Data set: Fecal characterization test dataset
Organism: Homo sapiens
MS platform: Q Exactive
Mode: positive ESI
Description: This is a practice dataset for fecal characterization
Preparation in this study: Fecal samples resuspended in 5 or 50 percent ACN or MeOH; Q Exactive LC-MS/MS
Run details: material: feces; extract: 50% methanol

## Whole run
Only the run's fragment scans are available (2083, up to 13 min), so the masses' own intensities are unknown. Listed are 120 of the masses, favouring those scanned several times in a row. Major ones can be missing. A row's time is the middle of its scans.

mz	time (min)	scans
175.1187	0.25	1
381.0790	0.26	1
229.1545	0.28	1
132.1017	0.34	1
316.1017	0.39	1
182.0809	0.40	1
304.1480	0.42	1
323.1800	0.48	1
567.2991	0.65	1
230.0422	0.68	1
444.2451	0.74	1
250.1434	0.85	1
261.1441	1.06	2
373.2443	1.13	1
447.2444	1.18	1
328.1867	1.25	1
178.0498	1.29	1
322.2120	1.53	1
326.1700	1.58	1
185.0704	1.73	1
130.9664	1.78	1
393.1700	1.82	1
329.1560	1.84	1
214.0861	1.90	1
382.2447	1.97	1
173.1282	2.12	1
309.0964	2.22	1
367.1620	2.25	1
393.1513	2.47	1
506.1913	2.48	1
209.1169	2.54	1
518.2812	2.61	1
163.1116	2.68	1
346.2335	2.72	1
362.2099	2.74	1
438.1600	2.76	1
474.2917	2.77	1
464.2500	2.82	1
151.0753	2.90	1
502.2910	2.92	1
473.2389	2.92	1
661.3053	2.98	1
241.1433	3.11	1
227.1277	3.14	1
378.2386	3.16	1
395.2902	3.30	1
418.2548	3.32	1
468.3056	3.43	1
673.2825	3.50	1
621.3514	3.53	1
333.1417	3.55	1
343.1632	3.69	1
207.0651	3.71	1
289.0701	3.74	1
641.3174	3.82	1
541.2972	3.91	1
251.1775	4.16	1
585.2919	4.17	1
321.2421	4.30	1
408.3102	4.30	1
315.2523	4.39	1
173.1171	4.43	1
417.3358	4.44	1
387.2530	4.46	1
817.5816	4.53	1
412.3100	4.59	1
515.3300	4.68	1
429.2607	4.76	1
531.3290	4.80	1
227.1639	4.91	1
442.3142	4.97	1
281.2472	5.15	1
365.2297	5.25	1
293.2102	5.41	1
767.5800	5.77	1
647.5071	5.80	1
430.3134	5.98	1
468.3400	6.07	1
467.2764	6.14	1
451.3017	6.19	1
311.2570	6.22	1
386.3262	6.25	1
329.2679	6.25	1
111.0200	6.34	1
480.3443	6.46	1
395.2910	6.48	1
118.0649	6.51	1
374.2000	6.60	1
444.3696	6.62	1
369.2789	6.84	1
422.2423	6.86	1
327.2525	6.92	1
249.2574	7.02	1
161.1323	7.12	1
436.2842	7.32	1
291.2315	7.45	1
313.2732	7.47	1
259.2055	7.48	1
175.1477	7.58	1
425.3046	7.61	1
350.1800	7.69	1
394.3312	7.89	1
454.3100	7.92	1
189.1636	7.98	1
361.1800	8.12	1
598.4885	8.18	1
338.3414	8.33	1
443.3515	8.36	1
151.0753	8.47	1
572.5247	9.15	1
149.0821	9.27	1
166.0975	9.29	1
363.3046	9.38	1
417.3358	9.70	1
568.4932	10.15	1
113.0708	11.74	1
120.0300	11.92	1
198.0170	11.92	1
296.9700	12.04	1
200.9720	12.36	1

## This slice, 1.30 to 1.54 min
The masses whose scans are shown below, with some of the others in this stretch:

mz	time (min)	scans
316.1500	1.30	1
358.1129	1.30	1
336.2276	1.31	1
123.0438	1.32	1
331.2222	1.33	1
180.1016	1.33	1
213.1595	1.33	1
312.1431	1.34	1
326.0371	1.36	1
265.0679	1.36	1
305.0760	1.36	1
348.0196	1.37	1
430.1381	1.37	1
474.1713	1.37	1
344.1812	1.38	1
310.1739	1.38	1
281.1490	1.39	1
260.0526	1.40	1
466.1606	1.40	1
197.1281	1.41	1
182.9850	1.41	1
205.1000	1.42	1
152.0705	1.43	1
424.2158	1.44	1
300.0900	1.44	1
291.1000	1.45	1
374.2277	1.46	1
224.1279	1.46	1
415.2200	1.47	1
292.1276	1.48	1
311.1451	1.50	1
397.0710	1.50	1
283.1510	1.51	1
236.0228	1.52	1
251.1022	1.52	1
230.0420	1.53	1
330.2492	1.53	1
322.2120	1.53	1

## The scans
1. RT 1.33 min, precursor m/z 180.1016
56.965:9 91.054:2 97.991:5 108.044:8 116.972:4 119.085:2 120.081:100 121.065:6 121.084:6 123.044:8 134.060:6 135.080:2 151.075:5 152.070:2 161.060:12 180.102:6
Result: Losses from the precursor: C2H4O2 to 120.081. Ion C10H14NO2+, likely [M+H]+ of C10H13NO2; structure open. (p = 0.87)

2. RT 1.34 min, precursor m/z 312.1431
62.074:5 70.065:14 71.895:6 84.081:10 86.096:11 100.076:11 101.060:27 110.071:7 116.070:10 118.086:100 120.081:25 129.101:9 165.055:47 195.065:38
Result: Best ion formula, uncertain: C15H22NO6+. (p = 0.66)

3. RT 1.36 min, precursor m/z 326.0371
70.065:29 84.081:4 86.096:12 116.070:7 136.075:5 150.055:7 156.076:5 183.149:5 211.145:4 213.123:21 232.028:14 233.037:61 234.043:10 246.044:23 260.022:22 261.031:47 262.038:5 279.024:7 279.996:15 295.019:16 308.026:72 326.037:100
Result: Losses from the precursor: H2O to 308.026, C2H6O to 279.996. Likely Urothion, CSc1c(C(O)CO)sc2nc3nc(N)[nH]c(=O)c3nc12 (C11H11N5O3S2, [M+H]+). (p = 0.76). Class: Pteridines and derivatives.
Candidates for C11H11N5O3S2 [M+H]+, with the chance of each:
- Urothion, CSc1c(C(O)CO)sc2nc3nc(N)[nH]c(=O)c3nc12, p=76%
- something else, p=24%

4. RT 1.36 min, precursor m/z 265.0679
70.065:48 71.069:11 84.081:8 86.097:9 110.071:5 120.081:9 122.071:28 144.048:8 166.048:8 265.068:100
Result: By mass alone: 122.071 C6H8N3+, 110.071 C5H8N3+, 86.097 C5H12N+, 84.081 C5H10N+. Possible markers: 86.097 (leucine or isoleucine immonium), 84.081 (lysine or pipecolate immonium). Formula: undetermined. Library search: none.

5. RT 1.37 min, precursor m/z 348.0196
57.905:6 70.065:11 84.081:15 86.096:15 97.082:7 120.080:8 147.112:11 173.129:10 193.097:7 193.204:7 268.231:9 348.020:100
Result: Comes out with scan 3, and together they fit one molecule, C11H11N5O3S2, as [M+H]+ there and [M+Na]+ here. That would make the ion C11H11N5NaO3S2+.

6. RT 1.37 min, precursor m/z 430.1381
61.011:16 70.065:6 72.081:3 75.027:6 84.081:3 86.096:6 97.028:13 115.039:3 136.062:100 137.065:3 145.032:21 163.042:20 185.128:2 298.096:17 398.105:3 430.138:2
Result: Losses from the precursor: C5H8O4 to 298.096. Ion C16H24N5O7S+, likely [M+H]+ of C16H23N5O7S; structure open. (p = 0.90). Class: 5'-deoxyribonucleosides.
Candidates for C16H23N5O7S [M+H]+, with the chance of each:
- CSCC1OC(n2cnc3c(NC4OC(CO)C(O)C4O)ncnc32)C(O)C1O (in silico), p=20%
- something else, p=80%

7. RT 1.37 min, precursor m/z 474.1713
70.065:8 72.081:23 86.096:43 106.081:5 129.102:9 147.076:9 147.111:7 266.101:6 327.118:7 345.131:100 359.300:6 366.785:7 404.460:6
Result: Losses from the precursor: C5H7NO3 to 345.131. [M+H]+ of C20H23N7O7; a weak lead is Folinic acid, Nc1nc(=O)c2c([nH]1)NCC(CNc1ccc(C(=O)NC(CCC(=O)O)C(=O)O)cc1)N2C=O or something close to it. (p = 0.61).
Candidates for C20H23N7O7 [M+H]+, with the chance of each:
- Folinic acid, Nc1nc(=O)c2c([nH]1)NCC(CNc1ccc(C(=O)NC(CCC(=O)O)C(=O)O)cc1)N2C=O, p=25%
- 10-Formyltetrahydrofolate, Nc1nc2c(c(=O)[nH]1)NC(CN(C=O)c1ccc(C(=O)NC(CCC(=O)O)C(=O)O)cc1)CN2, p=12%
- Nc1nc(O)c2c(n1)NC(CNc1ccc(C(=O)NC(CCC(=O)O)C(=O)O)cc1)CN2C=O, p=7%
- CN1C(=O)c2nc(N)nc(=O)n2CC1CNc1ccc(C(=O)NC(CCC(=O)O)C(=O)O)cc1, p=5%
- Nc1nc2c(c(=O)[nH]1)NC(CNc1ccc(C(=O)NC(CCC(=O)O)C(=O)O)cc1)CN2C=O, p=5%
- something else, p=46%

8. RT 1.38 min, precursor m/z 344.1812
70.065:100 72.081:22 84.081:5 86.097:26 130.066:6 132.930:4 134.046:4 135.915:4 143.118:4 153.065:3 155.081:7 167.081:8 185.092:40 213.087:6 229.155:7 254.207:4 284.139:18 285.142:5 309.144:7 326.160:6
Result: [M+H]+ of C15H25N3O6; a weak lead is Asp-Pro-Ile, CCC(C)C(NC(=O)C1CCCN1C(=O)C(N)CC(=O)O)C(=O)O or something close to it. (p = 0.52).
Candidates for C15H25N3O6 [M+H]+, with the chance of each:
- Asp-Pro-Ile, CCC(C)C(NC(=O)C1CCCN1C(=O)C(N)CC(=O)O)C(=O)O, p=24%
- Asp-Pro-Leu, CC(C)CC(NC(=O)C1CCCN1C(=O)C(N)CC(=O)O)C(=O)O, p=16%
- something else, p=60%

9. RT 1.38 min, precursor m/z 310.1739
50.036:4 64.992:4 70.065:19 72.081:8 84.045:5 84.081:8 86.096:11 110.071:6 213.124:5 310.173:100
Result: Best ion formula, uncertain: C13H25N3NaO4+. (p = 0.51)

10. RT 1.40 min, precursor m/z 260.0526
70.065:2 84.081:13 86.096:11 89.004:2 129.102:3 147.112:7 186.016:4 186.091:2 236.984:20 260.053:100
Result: Best ion formula, uncertain: C6H15NO8P+. The call may need more than this one scan. (p = 0.72).
Candidates for C6H14NO8P [M+H]+, with the chance of each:
- glycero-3-phosphoserine, NC(COP(=O)(O)OCC(O)CO)C(=O)O, p=46%
- something else, p=54%

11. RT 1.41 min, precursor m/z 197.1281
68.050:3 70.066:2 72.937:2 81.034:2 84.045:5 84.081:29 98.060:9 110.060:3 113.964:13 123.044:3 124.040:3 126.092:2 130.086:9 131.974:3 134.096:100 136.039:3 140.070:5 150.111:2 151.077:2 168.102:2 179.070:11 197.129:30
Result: Tentatively alpha-Amino-1H-pyrrole-1-hexanoic acid, NC(CCCCn1cccc1)C(=O)O (C10H16N2O2, [M+H]+). (p = 0.68). Class: Carboxylic acids and derivatives.
Candidates for C10H16N2O2 [M+H]+, with the chance of each:
- alpha-Amino-1H-pyrrole-1-hexanoic acid, NC(CCCCn1cccc1)C(=O)O, p=68%
- something else, p=32%

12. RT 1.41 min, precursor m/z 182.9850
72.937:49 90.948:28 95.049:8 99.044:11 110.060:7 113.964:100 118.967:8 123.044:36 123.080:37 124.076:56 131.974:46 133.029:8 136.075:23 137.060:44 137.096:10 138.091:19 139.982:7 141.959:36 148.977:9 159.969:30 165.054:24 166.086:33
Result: Reads as inorganic or metal-containing ion. This scan alone may not settle the call. (p = 0.78)

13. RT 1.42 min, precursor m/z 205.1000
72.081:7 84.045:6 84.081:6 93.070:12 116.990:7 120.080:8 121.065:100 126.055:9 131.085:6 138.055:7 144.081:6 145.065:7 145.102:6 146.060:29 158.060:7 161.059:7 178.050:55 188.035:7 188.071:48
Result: By mass alone: 131.085 C10H11+, 84.081 C5H10N+, 84.045 C4H6NO+, 72.081 C4H10N+. Formula: undetermined. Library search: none.

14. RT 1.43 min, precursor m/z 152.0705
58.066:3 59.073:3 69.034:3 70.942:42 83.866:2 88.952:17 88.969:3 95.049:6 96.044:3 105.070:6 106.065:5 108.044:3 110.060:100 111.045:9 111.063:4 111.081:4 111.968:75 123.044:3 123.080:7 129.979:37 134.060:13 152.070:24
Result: Losses from the precursor: H2O to 134.060, C2H2O to 110.060. Likely Acetaminophen, CC(=O)Nc1ccc(O)cc1 (C8H9NO2, [M+H]+).

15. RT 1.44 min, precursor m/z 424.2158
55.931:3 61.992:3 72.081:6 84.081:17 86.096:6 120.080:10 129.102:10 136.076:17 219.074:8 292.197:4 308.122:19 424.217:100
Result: By mass alone: 136.076 C8H10NO+, 129.102 C6H13N2O+, 120.080 C8H10N+, 86.096 C5H12N+, 84.081 C5H10N+. Possible markers: 136.076 (tyrosine immonium), 120.080 (phenylalanine immonium), 86.096 (leucine or isoleucine immonium). Formula: undetermined. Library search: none.

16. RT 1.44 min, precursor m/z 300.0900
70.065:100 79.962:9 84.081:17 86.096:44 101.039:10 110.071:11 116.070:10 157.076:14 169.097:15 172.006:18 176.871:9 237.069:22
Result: By mass alone: 157.076 C10H9N2+, 110.071 C5H8N3+, 86.096 C5H12N+, 84.081 C5H10N+, 70.065 C4H8N+. Possible markers: 86.096 (leucine or isoleucine immonium), 84.081 (lysine or pipecolate immonium), 70.065 (proline immonium). Formula: undetermined. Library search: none.

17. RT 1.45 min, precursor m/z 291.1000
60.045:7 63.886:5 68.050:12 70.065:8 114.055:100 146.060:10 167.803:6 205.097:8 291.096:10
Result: By mass alone: 114.055 C5H8NO2+, 70.065 C4H8N+, 68.050 C4H6N+, 60.045 C2H6NO+. Tentative formulas, best first: C11H19N2O5S+ 0.60. If right, neutral C11H18N2O5S, [M+H]+. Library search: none.

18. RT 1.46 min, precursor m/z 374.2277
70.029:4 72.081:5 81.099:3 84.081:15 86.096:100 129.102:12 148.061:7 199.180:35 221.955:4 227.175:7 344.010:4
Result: [M+H]+ of C17H31N3O6; a weak lead is Ile-Ile-Glu, CCC(C)C(N)C(=O)NC(C(=O)NC(CCC(=O)O)C(=O)O)C(C)CC or something close to it. (p = 0.51).
Candidates for C17H31N3O6 [M+H]+, with the chance of each:
- Ile-Ile-Glu, CCC(C)C(N)C(=O)NC(C(=O)NC(CCC(=O)O)C(=O)O)C(C)CC, p=16%
- Leu-Leu-Glu, CC(C)CC(N)C(=O)NC(CC(C)C)C(=O)NC(CCC(=O)O)C(=O)O, p=10%
- Ile-Leu-Glu, CCC(C)C(N)C(=O)NC(CC(C)C)C(=O)NC(CCC(=O)O)C(=O)O, p=7%
- Leu-Ile-Glu, CCC(C)C(NC(=O)C(N)CC(C)C)C(=O)NC(CCC(=O)O)C(=O)O, p=5%
- something else, p=62%

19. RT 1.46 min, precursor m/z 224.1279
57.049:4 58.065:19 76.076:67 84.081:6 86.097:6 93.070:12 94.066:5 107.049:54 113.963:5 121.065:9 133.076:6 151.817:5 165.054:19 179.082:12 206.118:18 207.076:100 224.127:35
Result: Losses from the precursor: H2O to 206.118, C3H9N to 165.054. Composition C12H18NO3+; not identified further. (p = 1.00) Class: Phenols.

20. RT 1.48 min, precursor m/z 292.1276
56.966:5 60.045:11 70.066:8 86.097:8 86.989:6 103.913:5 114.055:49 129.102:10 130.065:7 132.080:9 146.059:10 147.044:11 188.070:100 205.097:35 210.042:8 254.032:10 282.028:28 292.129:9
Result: Likely NC(CO)C(=O)NC(Cc1c[nH]c2ccccc12)C(=O)O or a close isomer (C14H17N3O4, [M+H]+). (p = 0.70) Class: Carboxylic acids and derivatives.

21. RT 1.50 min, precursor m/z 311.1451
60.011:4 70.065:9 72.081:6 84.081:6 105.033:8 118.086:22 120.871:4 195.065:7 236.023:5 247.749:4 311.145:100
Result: By mass alone: 118.086 C5H12NO2+, 84.081 C5H10N+, 72.081 C4H10N+, 70.065 C4H8N+. Possible markers: 84.081 (lysine or pipecolate immonium), 70.065 (proline immonium). Tentative formulas, best first: C11H23N2O8+ 0.18. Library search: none.

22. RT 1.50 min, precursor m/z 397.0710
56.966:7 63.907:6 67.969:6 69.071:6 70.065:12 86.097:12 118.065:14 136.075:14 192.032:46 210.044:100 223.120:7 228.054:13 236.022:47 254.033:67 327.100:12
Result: By mass alone: 118.065 C8H8N+, 86.097 C5H12N+, 70.065 C4H8N+. Tentative formulas, best first: C16H17N2O8S+ 0.14; C18H19Cl2N2O4+ 0.12. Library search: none.

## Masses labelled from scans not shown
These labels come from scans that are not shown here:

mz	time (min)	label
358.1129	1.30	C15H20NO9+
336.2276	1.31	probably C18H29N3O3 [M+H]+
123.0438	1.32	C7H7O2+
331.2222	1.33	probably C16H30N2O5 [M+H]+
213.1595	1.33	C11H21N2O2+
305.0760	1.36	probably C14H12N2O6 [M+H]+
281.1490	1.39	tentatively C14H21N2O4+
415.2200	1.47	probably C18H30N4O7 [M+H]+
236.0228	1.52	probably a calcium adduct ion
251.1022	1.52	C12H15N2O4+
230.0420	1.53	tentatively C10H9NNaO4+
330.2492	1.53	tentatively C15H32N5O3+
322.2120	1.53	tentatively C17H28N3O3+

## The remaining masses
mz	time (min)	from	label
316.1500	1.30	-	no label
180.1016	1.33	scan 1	probably C10H13NO2 [M+H]+
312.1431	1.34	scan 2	tentatively C15H22NO6+
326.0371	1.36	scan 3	likely Urothion, C11H11N5O3S2 [M+H]+
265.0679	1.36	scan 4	no label
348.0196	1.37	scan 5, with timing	probably [M+Na]+ of the molecule that gives 326.0371 (likely Urothion)
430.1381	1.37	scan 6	probably C16H23N5O7S [M+H]+
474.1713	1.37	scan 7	tentatively Folinic acid or an isomer, C20H23N7O7 [M+H]+
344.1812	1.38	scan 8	tentatively Asp-Pro-Ile or an isomer, C15H25N3O6 [M+H]+
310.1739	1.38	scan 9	tentatively C13H25N3NaO4+
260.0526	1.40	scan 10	tentatively C6H15NO8P+
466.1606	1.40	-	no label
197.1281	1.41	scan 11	tentatively alpha-Amino-1H-pyrrole-1-hexanoic acid, C10H16N2O2 [M+H]+
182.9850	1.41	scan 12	probably an inorganic or metal-containing ion
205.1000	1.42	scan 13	no label
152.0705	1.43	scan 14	likely Acetaminophen, C8H9NO2 [M+H]+
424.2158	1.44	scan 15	no label
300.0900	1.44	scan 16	no label
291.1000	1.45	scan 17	no label
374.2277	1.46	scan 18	tentatively Ile-Ile-Glu or an isomer, C17H31N3O6 [M+H]+
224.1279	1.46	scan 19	C12H18NO3+
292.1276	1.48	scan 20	likely NC(CO)C(=O)NC(Cc1c[nH]c2ccccc12)C(=O)O or an isomer, C14H17N3O4 [M+H]+
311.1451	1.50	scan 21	no label
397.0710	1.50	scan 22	no label
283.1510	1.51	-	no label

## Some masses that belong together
- At 1.36 min, 2 masses probably come from one molecule, likely Urothion (C11H11N5O3S2): 326.0371 [M+H]+ and 348.0196 [M+Na]+.